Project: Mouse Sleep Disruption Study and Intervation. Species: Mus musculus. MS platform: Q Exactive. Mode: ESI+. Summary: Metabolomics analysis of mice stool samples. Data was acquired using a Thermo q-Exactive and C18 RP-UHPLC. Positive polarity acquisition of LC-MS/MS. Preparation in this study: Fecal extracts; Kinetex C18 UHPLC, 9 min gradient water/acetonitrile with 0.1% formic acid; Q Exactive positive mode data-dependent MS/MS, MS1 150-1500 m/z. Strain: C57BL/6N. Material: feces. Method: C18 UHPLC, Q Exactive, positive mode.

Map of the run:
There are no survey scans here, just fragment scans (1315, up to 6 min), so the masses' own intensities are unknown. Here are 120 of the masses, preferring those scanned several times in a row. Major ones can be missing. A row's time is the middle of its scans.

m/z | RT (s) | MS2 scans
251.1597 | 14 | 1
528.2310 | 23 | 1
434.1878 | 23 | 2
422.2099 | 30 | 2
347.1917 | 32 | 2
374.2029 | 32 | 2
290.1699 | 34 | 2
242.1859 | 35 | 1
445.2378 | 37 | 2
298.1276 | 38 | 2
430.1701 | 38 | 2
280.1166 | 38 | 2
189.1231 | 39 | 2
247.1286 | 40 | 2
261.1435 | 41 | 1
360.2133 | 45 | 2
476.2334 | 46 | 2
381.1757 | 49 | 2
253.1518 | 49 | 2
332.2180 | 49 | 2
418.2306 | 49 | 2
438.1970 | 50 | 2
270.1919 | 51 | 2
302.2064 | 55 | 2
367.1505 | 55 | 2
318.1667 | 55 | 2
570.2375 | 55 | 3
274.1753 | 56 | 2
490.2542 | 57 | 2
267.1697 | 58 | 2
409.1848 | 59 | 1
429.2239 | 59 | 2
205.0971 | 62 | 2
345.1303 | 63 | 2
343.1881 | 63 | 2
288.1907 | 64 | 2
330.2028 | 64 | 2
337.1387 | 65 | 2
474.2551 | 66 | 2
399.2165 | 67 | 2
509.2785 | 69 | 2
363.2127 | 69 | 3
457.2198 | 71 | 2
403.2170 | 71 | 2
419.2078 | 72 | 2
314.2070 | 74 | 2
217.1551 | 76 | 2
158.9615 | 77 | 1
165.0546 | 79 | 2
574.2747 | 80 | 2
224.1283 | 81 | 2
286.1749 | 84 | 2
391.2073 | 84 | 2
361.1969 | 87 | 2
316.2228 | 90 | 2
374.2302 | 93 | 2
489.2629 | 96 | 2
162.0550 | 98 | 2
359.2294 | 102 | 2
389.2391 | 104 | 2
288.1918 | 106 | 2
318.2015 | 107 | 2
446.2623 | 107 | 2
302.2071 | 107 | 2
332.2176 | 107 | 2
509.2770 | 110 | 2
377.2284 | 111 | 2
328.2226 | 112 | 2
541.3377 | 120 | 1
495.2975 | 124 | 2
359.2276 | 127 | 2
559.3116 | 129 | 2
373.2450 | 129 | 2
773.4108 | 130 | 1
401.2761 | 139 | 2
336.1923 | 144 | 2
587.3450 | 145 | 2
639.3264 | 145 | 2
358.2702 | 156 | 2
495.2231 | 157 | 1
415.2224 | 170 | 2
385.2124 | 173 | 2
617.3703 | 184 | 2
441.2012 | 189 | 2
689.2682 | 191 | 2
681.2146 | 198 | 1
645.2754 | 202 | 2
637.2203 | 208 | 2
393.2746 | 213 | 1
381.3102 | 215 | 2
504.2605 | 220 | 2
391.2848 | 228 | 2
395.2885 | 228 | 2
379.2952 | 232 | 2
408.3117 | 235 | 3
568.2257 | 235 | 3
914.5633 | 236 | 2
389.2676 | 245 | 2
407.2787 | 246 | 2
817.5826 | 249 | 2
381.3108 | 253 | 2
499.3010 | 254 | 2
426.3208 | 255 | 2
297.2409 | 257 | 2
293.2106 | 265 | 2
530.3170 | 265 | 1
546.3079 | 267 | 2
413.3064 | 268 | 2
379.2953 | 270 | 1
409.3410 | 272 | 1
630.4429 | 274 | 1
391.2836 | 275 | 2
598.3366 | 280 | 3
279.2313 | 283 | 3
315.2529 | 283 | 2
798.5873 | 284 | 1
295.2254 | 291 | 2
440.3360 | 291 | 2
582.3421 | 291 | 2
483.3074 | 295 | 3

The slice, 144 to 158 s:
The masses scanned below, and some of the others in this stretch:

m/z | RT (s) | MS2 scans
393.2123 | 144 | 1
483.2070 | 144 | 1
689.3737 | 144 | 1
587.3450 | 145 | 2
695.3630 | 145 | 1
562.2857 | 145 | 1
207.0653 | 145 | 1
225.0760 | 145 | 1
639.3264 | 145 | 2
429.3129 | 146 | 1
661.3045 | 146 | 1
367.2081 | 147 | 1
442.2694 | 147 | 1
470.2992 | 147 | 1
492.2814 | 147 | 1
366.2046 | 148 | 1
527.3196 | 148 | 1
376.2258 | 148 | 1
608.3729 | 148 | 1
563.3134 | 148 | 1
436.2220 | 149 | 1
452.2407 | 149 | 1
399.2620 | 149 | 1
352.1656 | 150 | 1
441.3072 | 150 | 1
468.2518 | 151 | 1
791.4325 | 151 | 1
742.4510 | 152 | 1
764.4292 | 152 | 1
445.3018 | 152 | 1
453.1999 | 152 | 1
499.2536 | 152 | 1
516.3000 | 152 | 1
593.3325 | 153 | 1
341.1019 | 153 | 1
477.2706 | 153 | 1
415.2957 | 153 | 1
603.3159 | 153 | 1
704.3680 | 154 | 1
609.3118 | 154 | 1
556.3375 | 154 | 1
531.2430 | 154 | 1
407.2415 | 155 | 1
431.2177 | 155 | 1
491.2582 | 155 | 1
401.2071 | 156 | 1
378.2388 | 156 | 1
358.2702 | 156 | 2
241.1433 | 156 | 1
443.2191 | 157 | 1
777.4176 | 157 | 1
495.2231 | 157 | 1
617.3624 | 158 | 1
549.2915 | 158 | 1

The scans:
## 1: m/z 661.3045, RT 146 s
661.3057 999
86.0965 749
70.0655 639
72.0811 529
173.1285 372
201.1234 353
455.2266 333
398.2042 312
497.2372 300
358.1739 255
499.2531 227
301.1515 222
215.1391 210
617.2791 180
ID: Ion C30H46N4NaO11+, likely [M+Na]+ of C30H46N4O11; structure open. Estimated probability 0.89.
Peaks: 70.0655 C4H8N+ | 72.0811 C4H10N+ | 86.0965 C5H12N+ | 173.1285 C8H17N2O2+ | 201.1234 C9H17N2O3+ | 215.1391 C10H19N2O3+ | 358.1739 C17H25N3NaO4+ | 499.2531 C24H36N4NaO6+ | 661.3057 C30H46N4NaO11+ precursor
Possible structures for C30H46N4O11 [M+Na]+ (probability): CC(C)CC(NC(=O)C(NCC(=O)C(O)C(O)C(O)CO)C(C)O)C(=O)NC(Cc1ccccc1)C(=O)N1CCCC1C(=O)O (in silico): 0.09 | CC(C)CC(NC(=O)C1CCCN1C(=O)C(NCC(=O)C(O)C(O)C(O)CO)C(C)O)C(=O)NC(Cc1ccccc1)C(=O)O (in silico): 0.07 | not listed: 0.84

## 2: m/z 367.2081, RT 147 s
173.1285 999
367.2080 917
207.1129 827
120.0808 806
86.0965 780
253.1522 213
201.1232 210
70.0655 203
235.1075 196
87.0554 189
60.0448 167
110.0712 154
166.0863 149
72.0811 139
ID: Fragments with one fitting formula: 87.0554 C3H7N2O+, 86.0965 C5H12N+, 72.0811 C4H10N+, 70.0655 C4H8N+, 60.0448 C2H6NO+. Commonly read as 86.0965 (leucine or isoleucine immonium), 70.0655 (proline immonium), though other structures fit. No formula scored well. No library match.

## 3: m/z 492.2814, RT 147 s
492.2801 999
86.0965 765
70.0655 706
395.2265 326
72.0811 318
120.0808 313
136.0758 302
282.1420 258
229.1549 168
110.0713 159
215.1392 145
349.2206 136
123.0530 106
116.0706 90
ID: Ion C22H39N5NaO6+, likely [M+Na]+ of C22H39N5O6; structure open. This ion alone may not settle the call. Estimated probability 0.75.
Peaks: 70.0655 C4H8N+ | 72.0811 C4H10N+ | 86.0965 C5H12N+ | 110.0713 C5H8N3+ | 116.0706 C5H10NO2+ | 123.0530 C4H8N2NaO+ | 136.0758 C8H10NO+ | 215.1392 C10H19N2O3+ | 349.2206 C16H30N4NaO3+ | 492.2801 C22H39N5NaO6+ precursor

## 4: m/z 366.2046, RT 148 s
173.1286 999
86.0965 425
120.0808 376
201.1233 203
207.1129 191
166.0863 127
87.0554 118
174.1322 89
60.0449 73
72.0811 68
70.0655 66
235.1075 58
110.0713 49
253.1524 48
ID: [M+H]+ of C18H27N3O5; a weak lead is Ser-Leu-Phe, CC(C)CC(NC(=O)C(N)CO)C(=O)NC(Cc1ccccc1)C(=O)O or something close to it. Estimated probability 0.53. Likely class: Polypeptides.
Peaks: 60.0449 C2H6NO+ | 70.0655 C4H8N+ | 72.0811 C4H10N+ | 86.0965 C5H12N+ | 87.0554 C3H7N2O+ | 110.0713 C5H8N3+ | 166.0863 C9H12NO2+ | 173.1286 C8H17N2O2+ | 201.1233 C9H17N2O3+ | 207.1129 C11H15N2O2+ | 235.1075 C12H15N2O3+
Possible structures for C18H27N3O5 [M+H]+ (probability): Ser-Leu-Phe, CC(C)CC(NC(=O)C(N)CO)C(=O)NC(Cc1ccccc1)C(=O)O: 0.26 | Ser-Ile-Phe, CCC(C)C(NC(=O)C(N)CO)C(=O)NC(Cc1ccccc1)C(=O)O: 0.07 | not listed: 0.67

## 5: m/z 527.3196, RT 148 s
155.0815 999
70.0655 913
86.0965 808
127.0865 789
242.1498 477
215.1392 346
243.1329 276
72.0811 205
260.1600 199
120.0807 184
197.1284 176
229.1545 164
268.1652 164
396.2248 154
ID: Ion C24H43N6O7+, likely [M+H]+ of C24H42N6O7; structure open. Estimated probability 0.86. Likely class: Polypeptides.
Peaks: 70.0655 C4H8N+ | 72.0811 C4H10N+ | 86.0965 C5H12N+ | 127.0865 C6H11N2O+ | 155.0815 C7H11N2O2+ | 197.1284 C10H17N2O2+ | 215.1392 C10H19N2O3+ | 229.1545 C11H21N2O3+ | 242.1498 C11H20N3O3+ | 243.1329 C11H19N2O4+ | 260.1600 C11H22N3O4+ | 268.1652 C13H22N3O3+ | 396.2248 C18H30N5O5+

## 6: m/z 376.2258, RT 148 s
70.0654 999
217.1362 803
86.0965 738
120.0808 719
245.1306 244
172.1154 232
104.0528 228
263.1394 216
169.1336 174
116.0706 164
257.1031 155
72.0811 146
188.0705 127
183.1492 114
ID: Ion C20H30N3O4+, likely [M+H]+ of C20H29N3O4; structure open. Estimated probability 0.75.
Peaks: 70.0654 C4H8N+ | 72.0811 C4H10N+ | 86.0965 C5H12N+ | 116.0706 C5H10NO2+ | 169.1336 C9H17N2O+ | 183.1492 C10H19N2O+ | 188.0705 C11H10NO2+ | 257.1031 C15H15NO3+• | 263.1394 C14H19N2O3+

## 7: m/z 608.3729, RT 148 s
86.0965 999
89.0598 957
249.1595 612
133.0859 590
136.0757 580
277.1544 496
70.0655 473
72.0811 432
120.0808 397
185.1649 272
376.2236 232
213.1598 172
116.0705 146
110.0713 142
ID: Fragments with one fitting formula: 116.0705 C5H10NO2+, 89.0598 C4H9O2+, 86.0965 C5H12N+, 72.0811 C4H10N+, 70.0655 C4H8N+. Commonly read as 89.0598 (polyethylene glycol unit), 86.0965 (leucine or isoleucine immonium), 70.0655 (proline immonium), though other structures fit. No formula scored well. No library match.

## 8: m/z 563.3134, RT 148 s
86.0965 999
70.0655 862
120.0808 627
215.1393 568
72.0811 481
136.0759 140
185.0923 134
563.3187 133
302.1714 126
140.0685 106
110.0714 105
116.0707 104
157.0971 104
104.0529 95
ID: Fragments with one fitting formula: 136.0759 C8H10NO+, 116.0707 C5H10NO2+, 86.0965 C5H12N+, 72.0811 C4H10N+, 70.0655 C4H8N+. Commonly read as 86.0965 (leucine or isoleucine immonium), 70.0655 (proline immonium), though other structures fit. Formula candidates: C30H47N2O6S+, score 0.09. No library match.

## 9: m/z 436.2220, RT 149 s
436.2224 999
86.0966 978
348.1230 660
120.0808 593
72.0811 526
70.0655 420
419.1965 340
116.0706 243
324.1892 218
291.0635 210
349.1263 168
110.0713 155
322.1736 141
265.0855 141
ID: Ion C25H30N3O4+, likely [M+H]+ of C25H29N3O4; structure open. Estimated probability 0.87.
Peaks: 70.0655 C4H8N+ | 72.0811 C4H10N+ | 86.0966 C5H12N+ | 110.0713 C5H8N3+ | 116.0706 C5H10NO2+ | 265.0855 C17H13O3+ | 348.1230 C21H18NO4+ | 419.1965 C25H27N2O4+ | 436.2224 C25H30N3O4+ precursor
Possible structures for C25H29N3O4 [M+H]+ (probability): Cadabicine, O=C1C=Cc2ccc(O)c(c2)Oc2ccc(cc2)C=CC(=O)NCCCNCCCCN1: 0.22 | O=C1C=Cc2ccc(cc2)Oc2cc(ccc2O)C=CC(=O)NCCCNCCCCN1 (in silico): 0.06 | not listed: 0.72

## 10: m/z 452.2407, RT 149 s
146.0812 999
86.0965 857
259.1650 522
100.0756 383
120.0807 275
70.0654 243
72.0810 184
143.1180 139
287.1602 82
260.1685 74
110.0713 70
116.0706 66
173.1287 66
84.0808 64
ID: Ion C22H34N3O7+, likely [M+H]+ of C22H33N3O7; structure open. Estimated probability 0.86. Likely class: Carboxylic acids and derivatives.
Peaks: 70.0654 C4H8N+ | 72.0810 C4H10N+ | 84.0808 C5H10N+ | 86.0965 C5H12N+ | 100.0756 C5H10NO+ | 110.0713 C5H8N3+ | 116.0706 C5H10NO2+ | 143.1180 C7H15N2O+ | 146.0812 C6H12NO3+ | 173.1287 C8H17N2O2+ | 259.1650 C12H23N2O4+ | 287.1602 C13H23N2O5+

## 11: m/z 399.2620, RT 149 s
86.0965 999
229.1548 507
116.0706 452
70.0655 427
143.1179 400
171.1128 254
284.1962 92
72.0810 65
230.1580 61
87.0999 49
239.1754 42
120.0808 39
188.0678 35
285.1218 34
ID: [M+H]+ of C19H34N4O5; a weak lead is Ile-Gly-Leu-Pro, CCC(C)C(N)C(=O)NCC(=O)NC(CC(C)C)C(=O)N1CCCC1C(=O)O or something close to it. Estimated probability 0.52.
Peaks: 70.0655 C4H8N+ | 72.0810 C4H10N+ | 86.0965 C5H12N+ | 116.0706 C5H10NO2+ | 143.1179 C7H15N2O+ | 171.1128 C8H15N2O2+ | 229.1548 C11H21N2O3+ | 239.1754 C13H23N2O2+ | 284.1962 C14H26N3O3+

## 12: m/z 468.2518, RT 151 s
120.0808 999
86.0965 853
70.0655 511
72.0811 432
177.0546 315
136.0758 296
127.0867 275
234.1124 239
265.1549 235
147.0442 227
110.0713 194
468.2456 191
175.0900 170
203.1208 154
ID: Ion formula probably C26H34N3O5+. Estimated probability 0.51.
Peaks: 70.0655 C4H8N+ | 72.0811 C4H10N+ | 86.0965 C5H12N+ | 110.0713 C5H8N3+ | 127.0867 C6H11N2O+ | 136.0758 C8H10NO+ | 147.0442 C9H7O2+ | 177.0546 C10H9O3+ | 234.1124 C13H16NO3+ | 265.1549 C14H21N2O3+ | 468.2456 C26H34N3O5+ precursor

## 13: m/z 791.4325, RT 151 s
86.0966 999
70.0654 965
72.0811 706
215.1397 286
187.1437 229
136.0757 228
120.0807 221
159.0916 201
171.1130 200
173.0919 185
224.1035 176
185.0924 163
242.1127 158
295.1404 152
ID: Fragments with one fitting formula: 173.0919 C7H13N2O3+, 159.0916 C10H11N2+, 136.0757 C8H10NO+, 86.0966 C5H12N+, 72.0811 C4H10N+, 70.0654 C4H8N+. Commonly read as 159.0916 (tryptophan immonium), 136.0757 (tyrosine immonium), 86.0966 (leucine or isoleucine immonium), though other structures fit. No formula scored well. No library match.

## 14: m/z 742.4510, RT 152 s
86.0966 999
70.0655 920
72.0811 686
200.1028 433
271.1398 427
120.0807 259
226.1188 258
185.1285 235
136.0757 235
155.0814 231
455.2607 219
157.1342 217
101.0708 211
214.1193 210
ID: Fragments with one fitting formula: 157.1342 C8H17N2O+, 101.0708 C4H9N2O+, 86.0966 C5H12N+, 72.0811 C4H10N+, 70.0655 C4H8N+. Commonly read as 86.0966 (leucine or isoleucine immonium), 70.0655 (proline immonium), though other structures fit. No formula scored well. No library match.

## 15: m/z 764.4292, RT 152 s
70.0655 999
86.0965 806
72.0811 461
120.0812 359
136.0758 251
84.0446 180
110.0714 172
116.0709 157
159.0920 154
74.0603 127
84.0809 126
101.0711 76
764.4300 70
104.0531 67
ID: Fragments with one fitting formula: 159.0920 C10H11N2+, 136.0758 C8H10NO+, 116.0709 C5H10NO2+, 101.0711 C4H9N2O+, 86.0965 C5H12N+, 84.0809 C5H10N+, 84.0446 C4H6NO+, 74.0603 C3H8NO+, 72.0811 C4H10N+, 70.0655 C4H8N+. Commonly read as 159.0920 (tryptophan immonium), 136.0758 (tyrosine immonium), 86.0965 (leucine or isoleucine immonium), though other structures fit. No formula scored well. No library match.

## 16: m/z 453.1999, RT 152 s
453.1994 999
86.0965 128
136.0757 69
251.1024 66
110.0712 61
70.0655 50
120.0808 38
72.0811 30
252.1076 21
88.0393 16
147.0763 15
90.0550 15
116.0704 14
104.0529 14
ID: Ion C23H30N2NaO6+, likely [M+Na]+ of C23H30N2O6; structure open. This ion alone may not settle the call. Estimated probability 0.77.
Peaks: 70.0655 C4H8N+ | 72.0811 C4H10N+ | 86.0965 C5H12N+ | 88.0393 C3H6NO2+ | 90.0550 C3H8NO2+ | 116.0704 C5H10NO2+ | 136.0757 C8H10NO+ | 147.0763 C5H11N2O3+ | 251.1024 C12H15N2O4+ | 453.1994 C23H30N2NaO6+ precursor

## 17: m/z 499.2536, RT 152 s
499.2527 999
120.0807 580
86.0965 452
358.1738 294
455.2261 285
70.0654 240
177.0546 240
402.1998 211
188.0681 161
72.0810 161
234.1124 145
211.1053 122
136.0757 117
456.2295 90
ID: Ion formula probably C24H36N4NaO6+. A better scan would help confirm this. Estimated probability 0.64.
Peaks: 70.0654 C4H8N+ | 72.0810 C4H10N+ | 86.0965 C5H12N+ | 136.0757 C8H10NO+ | 177.0546 C10H9O3+ | 188.0681 C9H11NNaO2+ | 211.1053 C8H16N2NaO3+ | 234.1124 C13H16NO3+ | 358.1738 C17H25N3NaO4+ | 402.1998 C19H29N3NaO5+ | 455.2261 C22H32N4NaO5+ | 499.2527 C24H36N4NaO6+ precursor

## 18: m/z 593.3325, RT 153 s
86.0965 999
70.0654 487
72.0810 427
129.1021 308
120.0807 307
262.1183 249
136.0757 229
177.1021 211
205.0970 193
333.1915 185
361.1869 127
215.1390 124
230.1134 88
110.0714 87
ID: Ion formula probably C33H45N4O6+. This spectrum alone may not be enough to confirm it. Estimated probability 0.71.
Peaks: 70.0654 C4H8N+ | 72.0810 C4H10N+ | 86.0965 C5H12N+ | 110.0714 C5H8N3+ | 129.1021 C6H13N2O+ | 136.0757 C8H10NO+ | 177.1021 C10H13N2O+ | 205.0970 C11H13N2O2+ | 215.1390 C10H19N2O3+ | 230.1134 C9H16N3O4+ | 262.1183 C13H16N3O3+ | 333.1915 C17H25N4O3+ | 361.1869 C18H25N4O4+
Possible structures for C33H44N4O6 [M+H]+ (probability): CCC1=C(C)C(Cc2[nH]c(C=C3N=C(CC4NC(=O)C(C)C4CC)C(C)=C3CCC(=O)O)c(CCC(=O)O)c2C)NC1=O (in silico): 0.10 | not listed: 0.90

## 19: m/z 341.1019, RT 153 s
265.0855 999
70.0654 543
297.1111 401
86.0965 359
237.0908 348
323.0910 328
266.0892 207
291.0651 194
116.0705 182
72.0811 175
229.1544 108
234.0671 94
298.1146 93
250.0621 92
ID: Precursor loses H2O to 323.0910, CO2 to 297.1111. Fragments with one fitting formula: 116.0705 C5H10NO2+, 86.0965 C5H12N+, 72.0811 C4H10N+, 70.0654 C4H8N+. Commonly read as 86.0965 (leucine or isoleucine immonium), 70.0654 (proline immonium), though other structures fit. No formula scored well. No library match.

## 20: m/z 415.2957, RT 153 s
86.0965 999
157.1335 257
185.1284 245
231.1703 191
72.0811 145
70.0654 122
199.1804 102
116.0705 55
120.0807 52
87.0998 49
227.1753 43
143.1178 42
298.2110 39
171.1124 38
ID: Formula candidates: C25H39N2O3+, score 0.65. If right, neutral C25H38N2O3, [M+H]+. Under C25H39N2O3+: fragments: 231.1703 C11H23N2O3+, 227.1753 C12H23N2O2+, 199.1804 C11H23N2O+, 185.1284 C9H17N2O2+, 157.1335 C8H17N2O+, 143.1178 C7H15N2O+, 116.0705 C5H10NO2+, 86.0965 C5H12N+, 72.0811 C4H10N+, 70.0654 C4H8N+. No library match.

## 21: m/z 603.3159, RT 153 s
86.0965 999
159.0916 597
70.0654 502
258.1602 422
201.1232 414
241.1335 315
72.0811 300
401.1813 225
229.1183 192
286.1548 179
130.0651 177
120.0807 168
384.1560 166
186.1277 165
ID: Ion C29H43N6O8+, likely [M+H]+ of C29H42N6O8; structure open. Estimated probability 0.74.
Peaks: 70.0654 C4H8N+ | 72.0811 C4H10N+ | 86.0965 C5H12N+ | 130.0651 C9H8N+ | 159.0916 C10H11N2+ | 186.1277 C13H16N+ | 201.1232 C9H17N2O3+ | 241.1335 C15H17N2O+ | 258.1602 C15H20N3O+ | 286.1548 C16H20N3O2+ | 384.1560 C20H22N3O5+ | 401.1813 C20H25N4O5+

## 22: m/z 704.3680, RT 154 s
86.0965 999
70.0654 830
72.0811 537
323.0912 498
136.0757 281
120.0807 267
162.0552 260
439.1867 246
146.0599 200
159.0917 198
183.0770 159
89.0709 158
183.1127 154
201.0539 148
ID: Fragments with one fitting formula: 159.0917 C10H11N2+, 136.0757 C8H10NO+, 89.0709 C3H9N2O+, 86.0965 C5H12N+, 72.0811 C4H10N+, 70.0654 C4H8N+. Commonly read as 159.0917 (tryptophan immonium), 136.0757 (tyrosine immonium), 86.0965 (leucine or isoleucine immonium), though other structures fit. No formula scored well. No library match.

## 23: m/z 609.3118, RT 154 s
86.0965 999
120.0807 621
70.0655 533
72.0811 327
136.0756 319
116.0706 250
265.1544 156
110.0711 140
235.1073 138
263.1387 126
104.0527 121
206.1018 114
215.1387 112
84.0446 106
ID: Ion formula probably C29H45N4O10+. A better scan would help confirm this. Estimated probability 0.88.
Peaks: 70.0655 C4H8N+ | 72.0811 C4H10N+ | 84.0446 C4H6NO+ | 86.0965 C5H12N+ | 110.0711 C5H8N3+ | 116.0706 C5H10NO2+ | 136.0756 C8H10NO+ | 206.1018 C8H16NO5+ | 215.1387 C10H19N2O3+ | 235.1073 C12H15N2O3+ | 263.1387 C14H19N2O3+ | 265.1544 C14H21N2O3+

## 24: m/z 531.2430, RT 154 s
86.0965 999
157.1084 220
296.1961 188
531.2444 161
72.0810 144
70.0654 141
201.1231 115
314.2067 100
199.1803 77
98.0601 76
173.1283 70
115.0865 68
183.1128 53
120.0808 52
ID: Ion formula probably C24H36N4NaO8+. This ion alone may not settle the call. Estimated probability 0.82.
Peaks: 70.0654 C4H8N+ | 72.0810 C4H10N+ | 86.0965 C5H12N+ | 98.0601 C5H8NO+ | 115.0865 C5H11N2O+ | 157.1084 C6H13N4O+ | 173.1283 C8H17N2O2+ | 183.1128 C9H15N2O2+ | 199.1803 C11H23N2O+ | 201.1231 C9H17N2O3+ | 531.2444 C24H36N4NaO8+ precursor

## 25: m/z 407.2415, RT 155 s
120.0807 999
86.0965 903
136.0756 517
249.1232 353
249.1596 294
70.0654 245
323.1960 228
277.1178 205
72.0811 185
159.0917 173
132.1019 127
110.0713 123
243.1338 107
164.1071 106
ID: Fragments with one fitting formula: 159.0917 C10H11N2+, 86.0965 C5H12N+, 72.0811 C4H10N+, 70.0654 C4H8N+. Commonly read as 159.0917 (tryptophan immonium), 86.0965 (leucine or isoleucine immonium), 70.0654 (proline immonium), though other structures fit. No formula scored well. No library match.

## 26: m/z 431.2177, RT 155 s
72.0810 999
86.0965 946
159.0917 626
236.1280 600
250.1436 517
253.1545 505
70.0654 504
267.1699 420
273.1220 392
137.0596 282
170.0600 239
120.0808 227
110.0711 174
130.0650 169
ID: Comes out with scan 16, and the two masses fit one molecule, C23H30N2O6, as [M+Na]+ there and [M+H]+ here. That would make the ion C23H31N2O6+.
Peaks: 70.0654 C4H8N+ | 72.0810 C4H10N+ | 86.0965 C5H12N+ | 130.0650 C9H8N+ | 137.0596 C8H9O2+ | 159.0917 C10H11N2+ | 170.0600 C11H8NO+ | 236.1280 C13H18NO3+ | 250.1436 C14H20NO3+ | 253.1545 C13H21N2O3+ | 267.1699 C14H23N2O3+ | 273.1220 C15H17N2O3+
Possible structures for C23H30N2O6 [M+H]+ (probability): COc1cc(CCC(=O)NCCCCNC(=O)CCc2ccc(O)c(O)c2)ccc1O (in silico): 0.15 | COc1ccc(CCC(=O)NCCCCNC(=O)CCc2ccc(O)c(O)c2)cc1O (in silico): 0.03 | not listed: 0.82

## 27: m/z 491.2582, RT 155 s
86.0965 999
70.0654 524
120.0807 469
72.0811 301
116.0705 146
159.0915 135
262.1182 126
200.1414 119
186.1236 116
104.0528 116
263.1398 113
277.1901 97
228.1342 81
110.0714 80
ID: Fragments with one fitting formula: 159.0915 C10H11N2+, 116.0705 C5H10NO2+, 86.0965 C5H12N+, 72.0811 C4H10N+, 70.0654 C4H8N+. Commonly read as 86.0965 (leucine or isoleucine immonium), 70.0654 (proline immonium), though other structures fit. No formula scored well. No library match.

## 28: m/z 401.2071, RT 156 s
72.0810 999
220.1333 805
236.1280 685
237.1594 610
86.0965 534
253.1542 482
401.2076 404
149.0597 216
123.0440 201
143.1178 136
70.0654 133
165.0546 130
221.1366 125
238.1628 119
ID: Ion C22H29N2O5+, likely [M+H]+ of C22H28N2O5; structure open. Estimated probability 0.88.
Peaks: 70.0654 C4H8N+ | 72.0810 C4H10N+ | 86.0965 C5H12N+ | 123.0440 C7H7O2+ | 143.1178 C7H15N2O+ | 149.0597 C9H9O2+ | 165.0546 C9H9O3+ | 220.1333 C13H18NO2+ | 236.1280 C13H18NO3+ | 237.1594 C13H21N2O2+ | 253.1542 C13H21N2O3+ | 401.2076 C22H29N2O5+ precursor
Possible structures for C22H28N2O5 [M+H]+ (probability): O=C(CCc1ccc(O)cc1)NCCCCNC(=O)CCc1ccc(O)c(O)c1 (in silico): 0.22 | not listed: 0.78

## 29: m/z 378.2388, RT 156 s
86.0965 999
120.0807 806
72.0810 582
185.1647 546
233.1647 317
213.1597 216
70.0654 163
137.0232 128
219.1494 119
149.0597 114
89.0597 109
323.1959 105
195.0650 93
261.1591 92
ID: Ion C20H32N3O4+, likely [M+H]+ of C20H31N3O4; structure open. Estimated probability 0.96. Likely class: Polypeptides.
Peaks: 70.0654 C4H8N+ | 72.0810 C4H10N+ | 86.0965 C5H12N+ | 137.0232 C7H5O3+ | 149.0597 C9H9O2+ | 185.1647 C10H21N2O+ | 195.0650 C10H11O4+ | 213.1597 C11H21N2O2+ | 219.1494 C13H19N2O+ | 233.1647 C14H21N2O+ | 261.1591 C15H21N2O2+ | 323.1959 C17H27N2O4+
Possible structures for C20H31N3O4 [M+H]+ (probability): Val-Leu-Phe, CC(C)CC(NC(=O)C(N)C(C)C)C(=O)NC(Cc1ccccc1)C(=O)O: 0.19 | Val-Ile-Phe, CCC(C)C(NC(=O)C(N)C(C)C)C(=O)NC(Cc1ccccc1)C(=O)O: 0.08 | not listed: 0.73

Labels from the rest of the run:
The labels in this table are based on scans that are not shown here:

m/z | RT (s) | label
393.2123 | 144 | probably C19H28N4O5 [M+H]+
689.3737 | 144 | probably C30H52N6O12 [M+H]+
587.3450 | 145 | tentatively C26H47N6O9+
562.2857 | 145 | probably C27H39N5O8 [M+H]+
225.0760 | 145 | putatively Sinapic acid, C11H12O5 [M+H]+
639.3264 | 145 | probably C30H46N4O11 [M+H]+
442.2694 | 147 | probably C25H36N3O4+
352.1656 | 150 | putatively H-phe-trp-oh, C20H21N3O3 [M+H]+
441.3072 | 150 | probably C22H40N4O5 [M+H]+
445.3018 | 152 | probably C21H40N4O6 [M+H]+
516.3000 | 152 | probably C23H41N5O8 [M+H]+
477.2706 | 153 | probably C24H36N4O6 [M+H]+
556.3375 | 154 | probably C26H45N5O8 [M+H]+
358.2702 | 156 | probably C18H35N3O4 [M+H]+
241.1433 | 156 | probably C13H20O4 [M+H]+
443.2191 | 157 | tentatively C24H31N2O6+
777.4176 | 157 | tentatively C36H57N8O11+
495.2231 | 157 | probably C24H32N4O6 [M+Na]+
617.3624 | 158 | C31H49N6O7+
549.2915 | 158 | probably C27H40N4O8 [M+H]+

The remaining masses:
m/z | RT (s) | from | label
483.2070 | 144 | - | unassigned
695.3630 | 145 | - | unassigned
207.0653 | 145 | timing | probably [M+H-H2O]+ of the molecule that gives 225.0760 (putatively Sinapic acid)
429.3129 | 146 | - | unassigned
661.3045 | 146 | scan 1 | probably C30H46N4O11 [M+Na]+
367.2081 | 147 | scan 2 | unassigned
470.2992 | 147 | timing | probably [M+H]+ of the molecule that gives 492.2814 (C22H39N5O6)
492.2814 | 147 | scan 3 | probably C22H39N5O6 [M+Na]+
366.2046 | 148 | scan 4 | tentatively Ser-Leu-Phe or an isomer, C18H27N3O5 [M+H]+
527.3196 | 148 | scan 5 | probably C24H42N6O7 [M+H]+
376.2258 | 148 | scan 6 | probably C20H29N3O4 [M+H]+
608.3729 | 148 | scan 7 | unassigned
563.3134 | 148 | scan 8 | unassigned
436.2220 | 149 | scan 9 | probably C25H29N3O4 [M+H]+
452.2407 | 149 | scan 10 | probably C22H33N3O7 [M+H]+
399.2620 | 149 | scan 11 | tentatively Ile-Gly-Leu-Pro or an isomer, C19H34N4O5 [M+H]+
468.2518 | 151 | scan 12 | tentatively C26H34N3O5+
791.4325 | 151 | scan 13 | unassigned
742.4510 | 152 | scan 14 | unassigned
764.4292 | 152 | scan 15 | unassigned
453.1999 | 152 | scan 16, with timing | probably [M+Na]+ of the molecule that gives 431.2177 (C23H30N2O6)
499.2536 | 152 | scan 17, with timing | probably [M+Na]+ of the molecule that gives 477.2706 (C24H36N4O6)
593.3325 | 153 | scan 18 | tentatively C33H45N4O6+
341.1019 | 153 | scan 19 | unassigned
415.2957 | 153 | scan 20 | unassigned
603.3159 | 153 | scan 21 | probably C29H42N6O8 [M+H]+
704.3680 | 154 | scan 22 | unassigned
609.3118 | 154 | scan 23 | tentatively C29H45N4O10+
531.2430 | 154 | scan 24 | tentatively C24H36N4NaO8+
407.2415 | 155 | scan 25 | unassigned
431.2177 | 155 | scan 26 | probably C23H30N2O6 [M+H]+
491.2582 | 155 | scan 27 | unassigned
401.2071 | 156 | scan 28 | probably C22H28N2O5 [M+H]+
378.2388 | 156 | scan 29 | probably C20H31N3O4 [M+H]+

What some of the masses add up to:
- At 145 s, 2 masses probably come from one molecule, putatively Sinapic acid (C11H12O5): 225.0760 [M+H]+ and 207.0653 [M+H-H2O]+.
- At 147 s, 2 masses probably come from one molecule, C22H39N5O6: 492.2814 [M+Na]+ and 470.2992 [M+H]+.
- At 153 s, 2 masses probably come from one molecule, C24H36N4O6: 477.2706 [M+H]+ and 499.2536 [M+Na]+.
- At 155 s, 2 masses probably come from one molecule, C23H30N2O6: 431.2177 [M+H]+ and 453.1999 [M+Na]+.